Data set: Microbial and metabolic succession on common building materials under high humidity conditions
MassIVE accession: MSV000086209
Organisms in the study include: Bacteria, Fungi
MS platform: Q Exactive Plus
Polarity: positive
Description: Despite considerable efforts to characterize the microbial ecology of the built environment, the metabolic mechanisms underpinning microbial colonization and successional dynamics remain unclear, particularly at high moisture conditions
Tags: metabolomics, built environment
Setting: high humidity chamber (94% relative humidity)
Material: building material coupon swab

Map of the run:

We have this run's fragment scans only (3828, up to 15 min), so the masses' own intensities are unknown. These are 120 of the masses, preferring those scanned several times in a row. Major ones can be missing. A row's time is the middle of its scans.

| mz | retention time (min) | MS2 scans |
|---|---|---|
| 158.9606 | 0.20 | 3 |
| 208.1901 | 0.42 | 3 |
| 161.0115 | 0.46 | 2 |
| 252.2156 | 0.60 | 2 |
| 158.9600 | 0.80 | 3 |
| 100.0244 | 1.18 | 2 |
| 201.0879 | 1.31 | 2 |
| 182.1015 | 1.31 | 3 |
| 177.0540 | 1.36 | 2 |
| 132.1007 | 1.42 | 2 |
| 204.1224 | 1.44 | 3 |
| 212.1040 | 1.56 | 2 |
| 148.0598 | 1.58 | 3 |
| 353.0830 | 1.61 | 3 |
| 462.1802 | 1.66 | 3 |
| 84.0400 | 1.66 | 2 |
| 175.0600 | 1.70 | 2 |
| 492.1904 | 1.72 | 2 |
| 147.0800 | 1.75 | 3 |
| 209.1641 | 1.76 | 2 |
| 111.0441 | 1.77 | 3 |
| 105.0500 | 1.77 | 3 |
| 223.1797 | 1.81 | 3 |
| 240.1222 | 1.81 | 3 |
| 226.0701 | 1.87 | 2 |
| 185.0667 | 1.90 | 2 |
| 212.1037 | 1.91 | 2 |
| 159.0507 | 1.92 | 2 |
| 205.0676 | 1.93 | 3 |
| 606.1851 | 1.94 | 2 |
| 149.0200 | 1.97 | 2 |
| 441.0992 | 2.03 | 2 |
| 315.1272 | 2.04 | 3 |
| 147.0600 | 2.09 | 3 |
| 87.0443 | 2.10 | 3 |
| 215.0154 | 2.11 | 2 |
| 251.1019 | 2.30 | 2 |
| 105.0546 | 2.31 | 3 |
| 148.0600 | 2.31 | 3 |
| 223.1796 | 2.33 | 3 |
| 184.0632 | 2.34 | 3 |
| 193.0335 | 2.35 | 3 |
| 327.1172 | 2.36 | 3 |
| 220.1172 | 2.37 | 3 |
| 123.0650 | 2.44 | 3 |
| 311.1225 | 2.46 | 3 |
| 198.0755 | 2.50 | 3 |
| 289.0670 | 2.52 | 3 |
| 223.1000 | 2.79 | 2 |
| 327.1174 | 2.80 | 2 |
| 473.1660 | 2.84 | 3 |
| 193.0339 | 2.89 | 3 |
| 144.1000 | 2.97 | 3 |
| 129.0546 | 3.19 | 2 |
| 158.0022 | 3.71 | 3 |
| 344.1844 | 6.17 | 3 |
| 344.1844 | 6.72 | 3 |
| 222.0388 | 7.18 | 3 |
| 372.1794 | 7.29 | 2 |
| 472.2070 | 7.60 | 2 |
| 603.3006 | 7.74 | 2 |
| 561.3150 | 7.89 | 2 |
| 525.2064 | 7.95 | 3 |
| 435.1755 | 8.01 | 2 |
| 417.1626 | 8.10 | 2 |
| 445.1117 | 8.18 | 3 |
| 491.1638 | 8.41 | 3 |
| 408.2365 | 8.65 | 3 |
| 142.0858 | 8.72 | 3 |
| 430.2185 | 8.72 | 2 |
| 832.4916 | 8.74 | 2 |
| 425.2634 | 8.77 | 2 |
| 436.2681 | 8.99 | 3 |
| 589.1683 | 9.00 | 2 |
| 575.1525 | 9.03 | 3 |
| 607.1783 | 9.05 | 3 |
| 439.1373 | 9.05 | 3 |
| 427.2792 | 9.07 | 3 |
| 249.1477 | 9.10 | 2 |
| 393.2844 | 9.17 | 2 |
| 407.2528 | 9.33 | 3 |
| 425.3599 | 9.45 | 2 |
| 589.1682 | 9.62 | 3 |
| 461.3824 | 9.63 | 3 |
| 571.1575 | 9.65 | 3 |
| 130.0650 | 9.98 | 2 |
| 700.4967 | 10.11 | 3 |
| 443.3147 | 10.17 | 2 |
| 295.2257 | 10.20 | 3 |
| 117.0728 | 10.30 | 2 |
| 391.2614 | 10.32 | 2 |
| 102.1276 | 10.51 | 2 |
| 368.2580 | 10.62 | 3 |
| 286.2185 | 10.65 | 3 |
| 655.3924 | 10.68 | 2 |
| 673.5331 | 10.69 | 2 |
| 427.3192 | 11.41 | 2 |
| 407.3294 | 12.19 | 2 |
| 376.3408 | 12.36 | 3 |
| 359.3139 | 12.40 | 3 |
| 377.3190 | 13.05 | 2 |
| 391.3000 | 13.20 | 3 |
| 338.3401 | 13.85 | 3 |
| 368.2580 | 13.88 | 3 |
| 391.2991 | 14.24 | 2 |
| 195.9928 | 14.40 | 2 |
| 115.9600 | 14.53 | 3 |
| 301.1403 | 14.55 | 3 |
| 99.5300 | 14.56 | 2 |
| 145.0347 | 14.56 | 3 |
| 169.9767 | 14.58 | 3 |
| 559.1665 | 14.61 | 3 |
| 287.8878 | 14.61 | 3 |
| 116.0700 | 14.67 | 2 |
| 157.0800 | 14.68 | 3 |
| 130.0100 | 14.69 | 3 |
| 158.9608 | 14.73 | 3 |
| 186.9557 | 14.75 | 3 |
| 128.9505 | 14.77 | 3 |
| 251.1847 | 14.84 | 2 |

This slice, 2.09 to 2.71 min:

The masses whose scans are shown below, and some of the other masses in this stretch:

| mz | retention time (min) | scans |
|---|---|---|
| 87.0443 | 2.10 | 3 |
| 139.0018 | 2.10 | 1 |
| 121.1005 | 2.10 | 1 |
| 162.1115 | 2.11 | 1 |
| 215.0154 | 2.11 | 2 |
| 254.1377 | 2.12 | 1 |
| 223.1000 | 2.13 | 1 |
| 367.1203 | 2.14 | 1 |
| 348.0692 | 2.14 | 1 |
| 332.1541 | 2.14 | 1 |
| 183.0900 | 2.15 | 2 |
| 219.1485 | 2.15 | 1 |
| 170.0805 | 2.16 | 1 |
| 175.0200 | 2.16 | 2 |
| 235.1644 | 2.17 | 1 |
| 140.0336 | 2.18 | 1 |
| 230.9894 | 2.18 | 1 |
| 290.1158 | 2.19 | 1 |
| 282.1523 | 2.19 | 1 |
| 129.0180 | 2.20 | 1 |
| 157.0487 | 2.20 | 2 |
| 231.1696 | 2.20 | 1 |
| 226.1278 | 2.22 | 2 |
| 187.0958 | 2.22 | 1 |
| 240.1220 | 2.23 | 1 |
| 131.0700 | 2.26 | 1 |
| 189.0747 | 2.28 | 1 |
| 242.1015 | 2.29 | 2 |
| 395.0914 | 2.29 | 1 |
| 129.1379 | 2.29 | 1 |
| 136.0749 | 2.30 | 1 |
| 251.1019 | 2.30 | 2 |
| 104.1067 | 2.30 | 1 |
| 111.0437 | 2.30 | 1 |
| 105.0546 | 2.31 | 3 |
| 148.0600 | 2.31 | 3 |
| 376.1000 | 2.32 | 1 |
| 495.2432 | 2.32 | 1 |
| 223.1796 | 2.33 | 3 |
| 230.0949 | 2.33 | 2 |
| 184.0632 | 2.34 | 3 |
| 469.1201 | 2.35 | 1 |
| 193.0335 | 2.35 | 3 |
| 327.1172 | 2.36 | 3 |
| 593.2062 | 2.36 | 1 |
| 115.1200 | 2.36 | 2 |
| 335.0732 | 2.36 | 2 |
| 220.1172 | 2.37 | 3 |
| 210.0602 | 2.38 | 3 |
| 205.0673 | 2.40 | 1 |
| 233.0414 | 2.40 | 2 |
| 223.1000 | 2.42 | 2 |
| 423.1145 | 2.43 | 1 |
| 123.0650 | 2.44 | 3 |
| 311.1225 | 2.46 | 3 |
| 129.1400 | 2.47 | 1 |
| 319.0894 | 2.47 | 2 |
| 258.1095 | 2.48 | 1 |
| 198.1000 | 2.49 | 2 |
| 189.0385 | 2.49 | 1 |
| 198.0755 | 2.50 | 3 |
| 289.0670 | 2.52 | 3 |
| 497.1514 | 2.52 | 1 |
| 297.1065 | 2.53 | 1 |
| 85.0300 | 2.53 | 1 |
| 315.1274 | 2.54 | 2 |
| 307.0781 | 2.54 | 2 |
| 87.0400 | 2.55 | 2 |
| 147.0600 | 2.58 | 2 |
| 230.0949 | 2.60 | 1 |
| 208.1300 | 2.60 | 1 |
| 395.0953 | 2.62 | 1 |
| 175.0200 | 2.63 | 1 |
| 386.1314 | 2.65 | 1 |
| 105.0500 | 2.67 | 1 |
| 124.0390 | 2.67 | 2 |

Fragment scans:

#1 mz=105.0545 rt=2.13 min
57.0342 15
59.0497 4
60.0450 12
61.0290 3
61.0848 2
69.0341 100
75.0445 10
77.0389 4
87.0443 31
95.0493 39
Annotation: Ion formula C4H9O3+; adduct and structure open. Estimated probability 1.00.
Assigned peaks:
  57.0342 = C3H5O+ (CH4O2 lost)
  69.0341 = C4H5O+ (2 H2O lost)
  75.0445 = C3H7O2+ (CH2O lost)
  87.0443 = C4H7O2+ (H2O lost)

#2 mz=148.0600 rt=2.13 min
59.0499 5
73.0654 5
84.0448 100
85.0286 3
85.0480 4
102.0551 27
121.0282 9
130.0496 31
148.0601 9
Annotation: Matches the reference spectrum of glutamic acid. Formula C5H9NO4, ion [M+H]+, structure NC(CCC(=O)O)C(=O)O. A positional isomer or stereoisomer could give the same spectrum.
Assigned peaks:
  84.0448 = C4H6NO+ (CH2O2 + H2O lost)
  85.0286 = C4H5O2+ (CH5NO2 lost)
  102.0551 = C4H8NO2+ (CH2O2 lost)
  130.0496 = C5H8NO3+ (H2O lost)
  148.0601 = precursor

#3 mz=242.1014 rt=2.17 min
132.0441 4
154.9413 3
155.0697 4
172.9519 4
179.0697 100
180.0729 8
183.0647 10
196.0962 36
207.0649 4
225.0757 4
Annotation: Ion formula C11H16NO5+; adduct and structure open. Estimated probability 1.00.
Assigned peaks:
  179.0697 = C10H11O3+ (CH5NO2 lost)
  183.0647 = C9H11O4+ (C2H5NO lost)
  196.0962 = C10H14NO3+ (CH2O2 lost)
  225.0757 = C11H13O5+ (NH3 lost)

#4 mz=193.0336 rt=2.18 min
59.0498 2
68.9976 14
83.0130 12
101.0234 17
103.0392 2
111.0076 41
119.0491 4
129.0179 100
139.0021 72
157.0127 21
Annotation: Likely formula C6H8O7 ([M+H]+, ion C6H9O7+). Estimated probability 1.00.
Possible structures for C6H8O7 [M+H]+ (probability):
  Citric acid, O=C(O)CC(O)(CC(=O)O)C(=O)O, p=44%
  2,3,4,5-tetrahydroxy-6-oxohex-2-enoic acid, O=CC(O)C(O)C(O)=C(O)C(=O)O, p=17%
  2-[(3R)-3,5,5-trihydroxy-2-oxooxolan-3-yl]acetic acid, O=C(O)CC1(O)CC(O)(O)OC1=O, p=5%
  3,5,6-trihydroxy-4-oxooxane-2-carboxylic acid, O=C1C(O)C(O)OC(C(=O)O)C1O, p=5%
  not listed, p=29%
Assigned peaks:
  68.9976 = C3HO2+
  83.0130 = C4H3O2+
  101.0234 = C4H5O3+ (C2H4O4 lost)
  111.0076 = C5H3O3+
  129.0179 = C5H5O4+ (CH2O2 + H2O lost)
  157.0127 = C6H5O5+ (2 H2O lost)

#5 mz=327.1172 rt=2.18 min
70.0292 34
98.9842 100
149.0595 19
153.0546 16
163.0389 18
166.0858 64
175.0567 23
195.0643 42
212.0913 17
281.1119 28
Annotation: Likely formula C14H18N2O7 ([M+H]+, ion C14H19N2O7+). Estimated probability 0.80.
Assigned peaks:
  70.0292 = C3H4NO+
  149.0595 = C9H9O2+
  153.0546 = C8H9O3+
  163.0389 = C9H7O3+
  166.0858 = C9H12NO2+
  195.0643 = C10H11O4+
  212.0913 = C10H14NO4+
  281.1119 = C13H17N2O5+ (CH2O2 lost)

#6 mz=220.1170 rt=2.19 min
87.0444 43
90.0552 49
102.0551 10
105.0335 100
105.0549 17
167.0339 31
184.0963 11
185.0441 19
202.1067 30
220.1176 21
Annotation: Likely formula C9H17NO5 ([M+H]+, ion C9H18NO5+). Estimated probability 0.96.
Possible structures for C9H17NO5 [M+H]+ (probability):
  pantothenic acid, CC(C)(CO)C(O)C(=O)NCCC(=O)O, p=33%
  not listed, p=67%
Assigned peaks:
  87.0444 = C4H7O2+
  90.0552 = C3H8NO2+
  102.0551 = C4H8NO2+
  105.0335 = C7H5O+
  105.0549 = C4H9O3+
  184.0963 = C9H14NO3+ (2 H2O lost)
  202.1067 = C9H16NO4+ (H2O lost)
  220.1176 = precursor

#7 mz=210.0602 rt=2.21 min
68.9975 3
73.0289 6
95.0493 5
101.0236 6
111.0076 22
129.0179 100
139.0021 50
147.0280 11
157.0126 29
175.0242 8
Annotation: [M+NH4]+ of Citric acid (C6H8O7); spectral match. O=C(O)CC(O)(CC(=O)O)C(=O)O.
Assigned peaks:
  68.9975 = C3HO2+
  111.0076 = C5H3O3+
  129.0179 = C5H5O4+
  147.0280 = C5H7O5+ (CH5NO2 lost)
  157.0126 = C6H5O5+ (2 H2O + NH3 lost)
  175.0242 = C6H7O6+ (H2O + NH3 lost)

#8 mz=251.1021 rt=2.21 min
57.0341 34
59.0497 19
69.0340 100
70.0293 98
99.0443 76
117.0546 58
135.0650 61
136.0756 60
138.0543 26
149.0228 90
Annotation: Ion formula C12H15N2O4+; adduct and structure open. Estimated probability 0.98.
Assigned peaks:
  57.0341 = C3H5O+
  59.0497 = C3H7O+
  69.0340 = C4H5O+
  70.0293 = C3H4NO+
  99.0443 = C5H7O2+
  117.0546 = C5H9O3+
  135.0650 = C5H11O4+
  136.0756 = C8H10NO+
  138.0543 = C7H8NO2+
  149.0228 = C8H5O3+

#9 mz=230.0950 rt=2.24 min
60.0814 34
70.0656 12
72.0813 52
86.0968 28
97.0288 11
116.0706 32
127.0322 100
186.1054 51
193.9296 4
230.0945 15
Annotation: Ion formula C9H16N3O2S+; adduct and structure open. Estimated probability 1.00.
Assigned peaks:
  60.0814 = C3H10N+
  70.0656 = C4H8N+
  72.0813 = C4H10N+
  86.0968 = C5H12N+
  97.0288 = C5H5O2+
  116.0706 = C5H10NO2+
  127.0322 = C5H7N2S+
  186.1054 = C8H16N3S+ (CO2 lost)
  230.0945 = precursor

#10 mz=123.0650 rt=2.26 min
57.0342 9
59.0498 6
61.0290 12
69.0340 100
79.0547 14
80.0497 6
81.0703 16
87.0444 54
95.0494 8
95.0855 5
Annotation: Erythritol, C4H10O4, [M+H]+, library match (level 2). SMILES OCC(O)C(O)CO Stereochemistry is not determined.
Assigned peaks:
  57.0342 = C3H5O+
  59.0498 = C3H7O+ (CH2O2 + H2O lost)
  61.0290 = C2H5O2+ (C2H6O2 lost)
  69.0340 = C4H5O+ (3 H2O lost)
  87.0444 = C4H7O2+ (2 H2O lost)

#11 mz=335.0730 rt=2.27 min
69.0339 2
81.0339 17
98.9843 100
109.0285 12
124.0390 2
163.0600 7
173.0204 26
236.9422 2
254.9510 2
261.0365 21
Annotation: Likely formula C9H19O11P ([M+H]+, ion C9H20O11P+). Estimated probability 0.99.
Possible structures for C9H19O11P [M+H]+ (probability):
  Glycerylphosphoinositol, O=P(O)(OCC(O)CO)OC1C(O)C(O)C(O)C(O)C1O, p=39%
  O=P(O)(OCC(O)CO)OC1OC(CO)C(O)C(O)C1O, p=4%
  O=P(O)(OC(CO)CO)OC1C(O)C(O)C(O)C(O)C1O (in silico), p=3%
  not listed, p=54%
Assigned peaks:
  81.0339 = C5H5O+
  98.9843 = H4O4P+
  109.0285 = C6H5O2+
  163.0600 = C6H11O5+
  173.0204 = C3H10O6P+
  261.0365 = C6H14O9P+ (C3H6O2 lost)

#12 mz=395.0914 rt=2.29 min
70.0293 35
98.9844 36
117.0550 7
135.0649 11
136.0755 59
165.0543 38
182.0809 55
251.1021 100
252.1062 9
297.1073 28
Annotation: Small ions: 117.0550 C5H9O3+, 70.0293 C3H4NO+.

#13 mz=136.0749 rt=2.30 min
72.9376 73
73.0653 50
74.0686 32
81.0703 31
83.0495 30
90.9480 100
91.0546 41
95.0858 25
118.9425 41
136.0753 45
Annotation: Ion formula C8H10NO+; adduct and structure open. May be an in-source fragment.

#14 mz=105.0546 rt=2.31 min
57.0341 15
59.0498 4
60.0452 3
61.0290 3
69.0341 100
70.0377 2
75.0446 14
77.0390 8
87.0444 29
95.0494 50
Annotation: Likely formula C4H8O3 ([M+H]+, ion C4H9O3+). Estimated probability 0.96.
Assigned peaks:
  57.0341 = C3H5O+ (CH4O2 lost)
  69.0341 = C4H5O+ (2 H2O lost)
  75.0446 = C3H7O2+ (CH2O lost)
  87.0444 = C4H7O2+ (H2O lost)

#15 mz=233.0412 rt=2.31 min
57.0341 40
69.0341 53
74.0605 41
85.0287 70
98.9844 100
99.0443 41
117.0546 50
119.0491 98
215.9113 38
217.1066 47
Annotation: Likely formula C5H13O8P ([M+H]+, ion C5H14O8P+). Some main peaks are unassigned, so the spectrum may be mixed.

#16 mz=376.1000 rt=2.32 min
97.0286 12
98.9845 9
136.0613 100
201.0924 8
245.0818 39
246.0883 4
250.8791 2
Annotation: Likely formula C12H18N5O7P ([M+H]+, ion C12H19N5O7P+). Estimated probability 0.93.
Possible structures for C12H18N5O7P [M+H]+ (probability):
  CCOP(=O)(O)OCC1OC(n2cnc3c(N)ncnc32)C(O)C1O, p=21%
  not listed, p=79%
Assigned peaks:
  97.0286 = C5H5O2+
  246.0883 = C10H17NO4P+

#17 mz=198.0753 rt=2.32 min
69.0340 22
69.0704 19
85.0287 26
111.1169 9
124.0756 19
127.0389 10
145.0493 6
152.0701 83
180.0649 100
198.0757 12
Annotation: Likely formula C9H11NO4 ([M+H]+, ion C9H12NO4+). Estimated probability 0.85.
Assigned peaks:
  69.0340 = C4H5O+
  69.0704 = C5H9+
  85.0287 = C4H5O2+
  124.0756 = C7H10NO+ (C2H2O3 lost)
  127.0389 = C6H7O3+ (C3H5NO lost)
  145.0493 = C6H9O4+ (C3H3N lost)
  152.0701 = C8H10NO2+ (CH2O2 lost)
  180.0649 = C9H10NO3+ (H2O lost)
  198.0757 = precursor

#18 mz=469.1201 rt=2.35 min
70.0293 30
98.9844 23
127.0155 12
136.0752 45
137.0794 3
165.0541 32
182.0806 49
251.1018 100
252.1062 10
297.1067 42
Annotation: Candidate ion formulas, none certain: C16H26N2O12P+ 0.57; C21H22N2NaO9+ 0.39. If right, neutral C16H25N2O12P, [M+H]+. If C16H26N2O12P+: assigned ions: 297.1067 C13H17N2O6+, 251.1018 C12H15N2O4+, 182.0806 C9H12NO3+, 165.0541 C9H9O3+, 136.0752 C8H10NO+, 127.0155 C2H8O4P+, 98.9844 H4O4P+, 70.0293 C3H4NO+.

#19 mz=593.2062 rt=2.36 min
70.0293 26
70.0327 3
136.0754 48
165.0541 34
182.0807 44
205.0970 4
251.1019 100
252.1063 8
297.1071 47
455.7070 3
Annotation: Likely formula C13H16N2O6 ([2M+H]+, ion C26H33N4O12+). This ion alone may not settle the call. Estimated probability 0.83.
Assigned peaks:
  70.0293 = C3H4NO+
  136.0754 = C8H10NO+
  165.0541 = C9H9O3+
  182.0807 = C9H12NO3+
  205.0970 = C11H13N2O2+
  251.1019 = C12H15N2O4+
  297.1071 = C13H17N2O6+

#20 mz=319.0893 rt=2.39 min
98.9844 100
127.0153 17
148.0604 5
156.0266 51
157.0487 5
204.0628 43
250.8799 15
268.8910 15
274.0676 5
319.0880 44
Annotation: Ion formula C13H16N2NaO6+; adduct and structure open. This ion alone may not settle the call. Estimated probability 0.91.
Assigned peaks:
  127.0153 = C7H4NaO+
  148.0604 = C5H10NO4+
  156.0266 = C4H7NNaO4+
  157.0487 = C7H9O4+
  204.0628 = C9H11NNaO3+
  274.0676 = C12H13NNaO5+ (CH3NO lost)
  319.0880 = precursor

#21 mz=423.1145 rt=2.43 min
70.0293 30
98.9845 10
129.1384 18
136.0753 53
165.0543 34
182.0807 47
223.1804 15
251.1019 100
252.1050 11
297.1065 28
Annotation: Candidate ion formulas, none certain: C18H23N4O4S2+ 0.15. Small ions: 129.1384 C7H17N2+, 70.0293 C3H4NO+.

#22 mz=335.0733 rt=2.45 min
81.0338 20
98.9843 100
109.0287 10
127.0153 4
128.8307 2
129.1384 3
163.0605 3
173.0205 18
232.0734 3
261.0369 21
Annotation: Likely formula C9H19O11P ([M+H]+, ion C9H20O11P+). Estimated probability 0.99.
Possible structures for C9H19O11P [M+H]+ (probability):
  Glycerylphosphoinositol, O=P(O)(OCC(O)CO)OC1C(O)C(O)C(O)C(O)C1O, p=39%
  O=P(O)(OCC(O)CO)OC1OC(CO)C(O)C(O)C1O, p=4%
  O=P(O)(OC(CO)CO)OC1C(O)C(O)C(O)C(O)C1O (in silico), p=3%
  not listed, p=54%
Assigned peaks:
  81.0338 = C5H5O+
  98.9843 = H4O4P+
  109.0287 = C6H5O2+
  127.0153 = C2H8O4P+
  173.0205 = C3H10O6P+
  261.0369 = C6H14O9P+ (C3H6O2 lost)

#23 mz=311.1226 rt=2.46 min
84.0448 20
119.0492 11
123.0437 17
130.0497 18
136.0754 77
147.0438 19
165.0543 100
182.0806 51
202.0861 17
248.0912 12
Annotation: Putatively Glutamyltyrosine (C14H18N2O6, [M+H]+): NC(CCC(O)=NC(Cc1ccc(O)cc1)C(=O)O)C(=O)O.
Assigned peaks:
  84.0448 = C4H6NO+
  119.0492 = C8H7O+
  123.0437 = C7H7O2+
  130.0497 = C5H8NO3+
  136.0754 = C8H10NO+ tyrosine immonium
  147.0438 = C9H7O2+
  165.0543 = C9H9O3+ (piece *C(Cc1ccc(O)cc1)C(=O)O)
  182.0806 = C9H12NO3+
  202.0861 = C12H12NO2+
  248.0912 = C13H14NO4+ (CH5NO2 lost)

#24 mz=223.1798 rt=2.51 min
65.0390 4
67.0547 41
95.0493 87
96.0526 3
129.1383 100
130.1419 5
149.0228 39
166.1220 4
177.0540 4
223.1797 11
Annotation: Likely formula C13H22N2O ([M+H]+, ion C13H23N2O+). Estimated probability 0.99.
Possible structures for C13H22N2O [M+H]+ (probability):
  Nigragillin, CC=CC=CC(=O)N1CC(C)N(C)CC1C, p=28%
  1-(2,4,6-trimethylpiperazin-1-yl)hexa-2,4-dien-1-one, CC=CC=CC(=O)N1C(C)CN(C)CC1C, p=10%
  not listed, p=62%
Assigned peaks:
  67.0547 = C5H7+
  95.0493 = C6H7O+
  129.1383 = C7H17N2+ (C6H6O lost)
  166.1220 = C10H16NO+ (C3H7N lost)
  223.1797 = precursor

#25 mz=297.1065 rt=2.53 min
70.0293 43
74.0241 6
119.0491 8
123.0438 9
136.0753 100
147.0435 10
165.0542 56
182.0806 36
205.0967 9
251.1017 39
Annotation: Ion formula C13H17N2O6+; adduct and structure open. Estimated probability 1.00.
Assigned peaks:
  70.0293 = C3H4NO+
  74.0241 = C2H4NO2+
  119.0491 = C8H7O+
  123.0438 = C7H7O2+
  136.0753 = C8H10NO+
  147.0435 = C9H7O2+
  165.0542 = C9H9O3+
  182.0806 = C9H12NO3+
  205.0967 = C11H13N2O2+ (C2H4O4 lost)
  251.1017 = C12H15N2O4+ (CH2O2 lost)

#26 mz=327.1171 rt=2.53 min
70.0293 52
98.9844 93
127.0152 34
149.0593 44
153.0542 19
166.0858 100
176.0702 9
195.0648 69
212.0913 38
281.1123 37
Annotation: Likely formula C14H18N2O7 ([M+H]+, ion C14H19N2O7+). Estimated probability 0.82.
Assigned peaks:
  70.0293 = C3H4NO+
  149.0593 = C9H9O2+
  153.0542 = C8H9O3+
  166.0858 = C9H12NO2+
  176.0702 = C10H10NO2+
  195.0648 = C10H11O4+
  212.0913 = C10H14NO4+
  281.1123 = C13H17N2O5+ (CH2O2 lost)

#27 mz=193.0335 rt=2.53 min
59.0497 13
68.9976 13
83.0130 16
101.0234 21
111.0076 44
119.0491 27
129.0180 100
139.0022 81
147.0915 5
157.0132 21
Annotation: Likely formula C6H8O7 ([M+H]+, ion C6H9O7+). Estimated probability 0.99.
Possible structures for C6H8O7 [M+H]+ (probability):
  Citric acid, O=C(O)CC(O)(CC(=O)O)C(=O)O, p=44%
  2,3,4,5-tetrahydroxy-6-oxohex-2-enoic acid, O=CC(O)C(O)C(O)=C(O)C(=O)O, p=17%
  2-[(3R)-3,5,5-trihydroxy-2-oxooxolan-3-yl]acetic acid, O=C(O)CC1(O)CC(O)(O)OC1=O, p=5%
  3,5,6-trihydroxy-4-oxooxane-2-carboxylic acid, O=C1C(O)C(O)OC(C(=O)O)C1O, p=5%
  not listed, p=29%
Assigned peaks:
  59.0497 = C3H7O+
  68.9976 = C3HO2+
  83.0130 = C4H3O2+
  101.0234 = C4H5O3+ (C2H4O4 lost)
  111.0076 = C5H3O3+
  129.0180 = C5H5O4+ (CH2O2 + H2O lost)
  157.0132 = C6H5O5+ (2 H2O lost)

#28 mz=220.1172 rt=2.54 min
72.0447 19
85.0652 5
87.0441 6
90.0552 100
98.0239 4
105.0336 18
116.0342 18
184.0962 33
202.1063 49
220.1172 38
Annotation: [M+H]+ of pantothenic acid (C9H17NO5); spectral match. CC(C)(CO)C(O)C(=O)NCCC(=O)O.
Assigned peaks:
  72.0447 = C3H6NO+
  90.0552 = C3H8NO2+
  98.0239 = C4H4NO2+
  116.0342 = C4H6NO3+ (piece *C(=O)NCCC(=O)O)
  184.0962 = C9H14NO3+ (2 H2O lost)
  202.1063 = C9H16NO4+ (H2O lost)
  220.1172 = precursor

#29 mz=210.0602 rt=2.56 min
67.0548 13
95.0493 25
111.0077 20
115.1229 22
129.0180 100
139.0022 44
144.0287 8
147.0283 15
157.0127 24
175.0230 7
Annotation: Likely formula C6H8O7 ([M+NH4]+, ion C6H12NO7+). Estimated probability 0.96.
Possible structures for C6H8O7 [M+NH4]+ (probability):
  4,5-dehydro-glucuronic acid, O=C(O)C1=C(O)C(O)C(O)C(O)O1, p=7%
  Citric acid, O=C(O)CC(O)(CC(=O)O)C(=O)O, p=7%
  5-dehydro-4-deoxy-glucaric acid, O=C(O)C(=O)CC(O)C(O)C(=O)O, p=6%
  Isocitric acid, O=C(O)CC(C(=O)O)C(O)C(=O)O, p=6%
  Glucaro-1,4-lactone, O=C1OC(C(O)C(=O)O)C(O)C1O, p=3%
  not listed, p=71%
Assigned peaks:
  67.0548 = C5H7+
  111.0077 = C5H3O3+
  129.0180 = C5H5O4+
  147.0283 = C5H7O5+ (CH5NO2 lost)
  157.0127 = C6H5O5+ (2 H2O + NH3 lost)
  175.0230 = C6H7O6+ (H2O + NH3 lost)

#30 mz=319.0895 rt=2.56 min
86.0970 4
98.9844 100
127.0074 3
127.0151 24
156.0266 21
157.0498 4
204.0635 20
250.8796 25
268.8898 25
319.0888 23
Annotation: Ion formula probably C13H16N2NaO6+. This ion alone may not settle the call. Estimated probability 0.51.
Assigned peaks:
  86.0970 = C5H12N+
  127.0151 = C7H4NaO+
  156.0266 = C4H7NNaO4+
  204.0635 = C9H11NNaO3+
  319.0888 = precursor

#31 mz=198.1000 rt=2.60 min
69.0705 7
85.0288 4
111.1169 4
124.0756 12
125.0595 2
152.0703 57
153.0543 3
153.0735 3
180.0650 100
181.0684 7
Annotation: Small ions: 124.0756 C7H10NO+, 69.0705 C5H9+.

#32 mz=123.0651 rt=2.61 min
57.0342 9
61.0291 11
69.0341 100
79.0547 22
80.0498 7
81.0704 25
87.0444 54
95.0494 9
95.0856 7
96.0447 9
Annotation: Tentatively Erythritol, OCC(O)C(O)CO (C4H10O4, [M+H]+). Estimated probability 0.58. Class: Organooxygen compounds.
Possible structures for C4H10O4 [M+H]+ (probability):
  Erythritol, OCC(O)C(O)CO, p=58%
  butane-1,2,2,4-tetrol, OCCC(O)(O)CO, p=3%
  not listed, p=39%
Assigned peaks:
  57.0342 = C3H5O+
  61.0291 = C2H5O2+ (C2H6O2 lost)
  69.0341 = C4H5O+ (3 H2O lost)
  87.0444 = C4H7O2+ (2 H2O lost)

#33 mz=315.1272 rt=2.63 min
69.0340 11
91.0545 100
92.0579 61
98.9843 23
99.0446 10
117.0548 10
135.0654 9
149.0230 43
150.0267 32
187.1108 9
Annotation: Likely formula C11H22O10 ([M+H]+, ion C11H23O10+). Estimated probability 0.93.
Assigned peaks:
  69.0340 = C4H5O+
  91.0545 = C7H7+
  99.0446 = C5H7O2+
  117.0548 = C5H9O3+
  135.0654 = C5H11O4+
  149.0230 = C8H5O3+

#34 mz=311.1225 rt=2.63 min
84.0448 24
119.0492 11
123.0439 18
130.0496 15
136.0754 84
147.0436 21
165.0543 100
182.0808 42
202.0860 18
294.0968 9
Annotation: Level 2: Glutamyltyrosine | C14H18N2O6 | [M+H]+ | NC(CCC(O)=NC(Cc1ccc(O)cc1)C(=O)O)C(=O)O.
Assigned peaks:
  84.0448 = C4H6NO+
  119.0492 = C8H7O+
  123.0439 = C7H7O2+
  130.0496 = C5H8NO3+
  136.0754 = C8H10NO+ tyrosine immonium
  147.0436 = C9H7O2+
  165.0543 = C9H9O3+ (piece *C(Cc1ccc(O)cc1)C(=O)O)
  182.0808 = C9H12NO3+
  202.0860 = C12H12NO2+
  294.0968 = C14H16NO6+ (NH3 lost)

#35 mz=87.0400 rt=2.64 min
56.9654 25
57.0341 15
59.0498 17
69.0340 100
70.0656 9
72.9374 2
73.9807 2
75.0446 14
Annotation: Unassigned.

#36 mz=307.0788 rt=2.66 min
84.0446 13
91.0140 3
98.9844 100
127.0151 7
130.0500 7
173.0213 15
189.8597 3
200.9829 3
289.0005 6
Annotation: Ion formula probably C8H20O10P+. Estimated probability 0.66.
Possible structures for C8H19O10P [M+H]+ (probability):
  O=P(O)(OCC(O)CO)OCC(O)C(O)C(O)CO (in silico), p=20%
  not listed, p=80%
Assigned peaks:
  98.9844 = H4O4P+
  127.0151 = C2H8O4P+
  173.0213 = C3H10O6P+

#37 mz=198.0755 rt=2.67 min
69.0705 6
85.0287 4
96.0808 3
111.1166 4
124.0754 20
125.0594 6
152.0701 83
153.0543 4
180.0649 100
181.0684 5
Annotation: Likely formula C9H11NO4 ([M+H]+, ion C9H12NO4+). Estimated probability 0.86.
Assigned peaks:
  69.0705 = C5H9+
  85.0287 = C4H5O2+
  124.0754 = C7H10NO+ (C2H2O3 lost)
  125.0594 = C7H9O2+ (C2H3NO2 lost)
  152.0701 = C8H10NO2+ (CH2O2 lost)
  180.0649 = C9H10NO3+ (H2O lost)

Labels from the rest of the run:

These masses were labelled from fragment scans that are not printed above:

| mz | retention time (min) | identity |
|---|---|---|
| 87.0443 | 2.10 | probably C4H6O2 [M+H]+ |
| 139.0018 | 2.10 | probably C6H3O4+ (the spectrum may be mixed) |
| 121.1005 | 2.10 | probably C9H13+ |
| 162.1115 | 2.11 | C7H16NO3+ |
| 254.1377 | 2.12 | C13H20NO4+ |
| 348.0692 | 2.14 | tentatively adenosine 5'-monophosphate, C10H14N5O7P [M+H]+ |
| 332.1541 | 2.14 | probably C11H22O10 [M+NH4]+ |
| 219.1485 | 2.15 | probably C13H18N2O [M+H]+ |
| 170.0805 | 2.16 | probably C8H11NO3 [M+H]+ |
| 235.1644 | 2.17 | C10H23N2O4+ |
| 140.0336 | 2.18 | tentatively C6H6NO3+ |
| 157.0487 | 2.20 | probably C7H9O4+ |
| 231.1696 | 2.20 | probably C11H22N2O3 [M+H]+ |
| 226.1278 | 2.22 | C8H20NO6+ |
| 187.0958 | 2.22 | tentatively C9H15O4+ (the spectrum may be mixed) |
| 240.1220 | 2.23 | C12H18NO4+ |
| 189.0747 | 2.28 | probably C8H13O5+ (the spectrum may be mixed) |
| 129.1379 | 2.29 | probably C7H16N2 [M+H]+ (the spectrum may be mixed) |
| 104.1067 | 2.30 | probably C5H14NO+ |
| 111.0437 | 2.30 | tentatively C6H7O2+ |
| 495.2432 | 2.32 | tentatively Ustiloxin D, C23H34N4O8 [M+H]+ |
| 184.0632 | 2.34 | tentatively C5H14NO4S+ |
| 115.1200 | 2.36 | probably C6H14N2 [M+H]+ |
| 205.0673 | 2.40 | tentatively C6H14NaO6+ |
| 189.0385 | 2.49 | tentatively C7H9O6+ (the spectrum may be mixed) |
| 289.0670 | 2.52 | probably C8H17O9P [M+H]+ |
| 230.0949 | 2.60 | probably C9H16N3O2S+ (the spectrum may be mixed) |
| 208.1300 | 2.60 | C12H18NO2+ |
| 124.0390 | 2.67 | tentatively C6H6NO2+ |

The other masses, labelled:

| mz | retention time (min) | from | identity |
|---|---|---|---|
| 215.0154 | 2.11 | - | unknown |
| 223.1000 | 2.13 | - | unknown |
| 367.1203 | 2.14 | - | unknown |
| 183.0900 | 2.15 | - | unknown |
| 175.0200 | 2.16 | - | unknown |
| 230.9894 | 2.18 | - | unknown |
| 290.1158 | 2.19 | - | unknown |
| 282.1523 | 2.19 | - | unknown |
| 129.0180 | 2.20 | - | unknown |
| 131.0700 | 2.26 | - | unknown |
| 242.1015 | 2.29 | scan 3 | C11H16NO5+ |
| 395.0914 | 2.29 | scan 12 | unknown |
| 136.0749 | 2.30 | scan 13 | probably C8H10NO+ |
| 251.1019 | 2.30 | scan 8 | C12H15N2O4+ |
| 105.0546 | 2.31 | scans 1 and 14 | probably C4H8O3 [M+H]+ |
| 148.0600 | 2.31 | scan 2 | putatively glutamic acid, C5H9NO4 [M+H]+ |
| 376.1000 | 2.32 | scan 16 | probably C12H18N5O7P [M+H]+ |
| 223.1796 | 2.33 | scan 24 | probably C13H22N2O [M+H]+ |
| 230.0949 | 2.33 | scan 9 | C9H16N3O2S+ |
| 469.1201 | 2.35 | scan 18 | unknown |
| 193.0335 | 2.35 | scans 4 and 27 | probably C6H8O7 [M+H]+ |
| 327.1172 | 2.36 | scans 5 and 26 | probably C14H18N2O7 [M+H]+ |
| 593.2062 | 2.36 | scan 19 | probably C13H16N2O6 [2M+H]+ |
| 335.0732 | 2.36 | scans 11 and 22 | probably C9H19O11P [M+H]+ |
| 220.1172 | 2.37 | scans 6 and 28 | putatively pantothenic acid, C9H17NO5 [M+H]+ |
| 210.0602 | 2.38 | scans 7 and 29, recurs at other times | putatively Citric acid, C6H8O7 [M+NH4]+ (perhaps background, or a peak's tail) |
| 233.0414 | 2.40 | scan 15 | probably C5H13O8P [M+H]+ (the spectrum may be mixed) |
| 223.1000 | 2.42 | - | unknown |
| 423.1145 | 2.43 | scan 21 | unknown |
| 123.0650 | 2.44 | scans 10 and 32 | putatively Erythritol, C4H10O4 [M+H]+ |
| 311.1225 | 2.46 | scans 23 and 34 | putatively Glutamyltyrosine, C14H18N2O6 [M+H]+ |
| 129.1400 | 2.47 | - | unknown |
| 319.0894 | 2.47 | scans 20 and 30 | probably C13H16N2NaO6+ |
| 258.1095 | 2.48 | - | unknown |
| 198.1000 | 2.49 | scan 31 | unknown |
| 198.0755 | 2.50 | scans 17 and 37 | probably C9H11NO4 [M+H]+ |
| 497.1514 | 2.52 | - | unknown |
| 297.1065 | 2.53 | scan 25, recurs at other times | C13H17N2O6+ (perhaps background, or a peak's tail) |
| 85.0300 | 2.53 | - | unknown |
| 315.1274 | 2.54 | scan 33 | probably C11H22O10 [M+H]+ |
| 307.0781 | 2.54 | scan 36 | tentatively C8H20O10P+ |
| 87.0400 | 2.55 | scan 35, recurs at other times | unknown (perhaps background, or a peak's tail) |
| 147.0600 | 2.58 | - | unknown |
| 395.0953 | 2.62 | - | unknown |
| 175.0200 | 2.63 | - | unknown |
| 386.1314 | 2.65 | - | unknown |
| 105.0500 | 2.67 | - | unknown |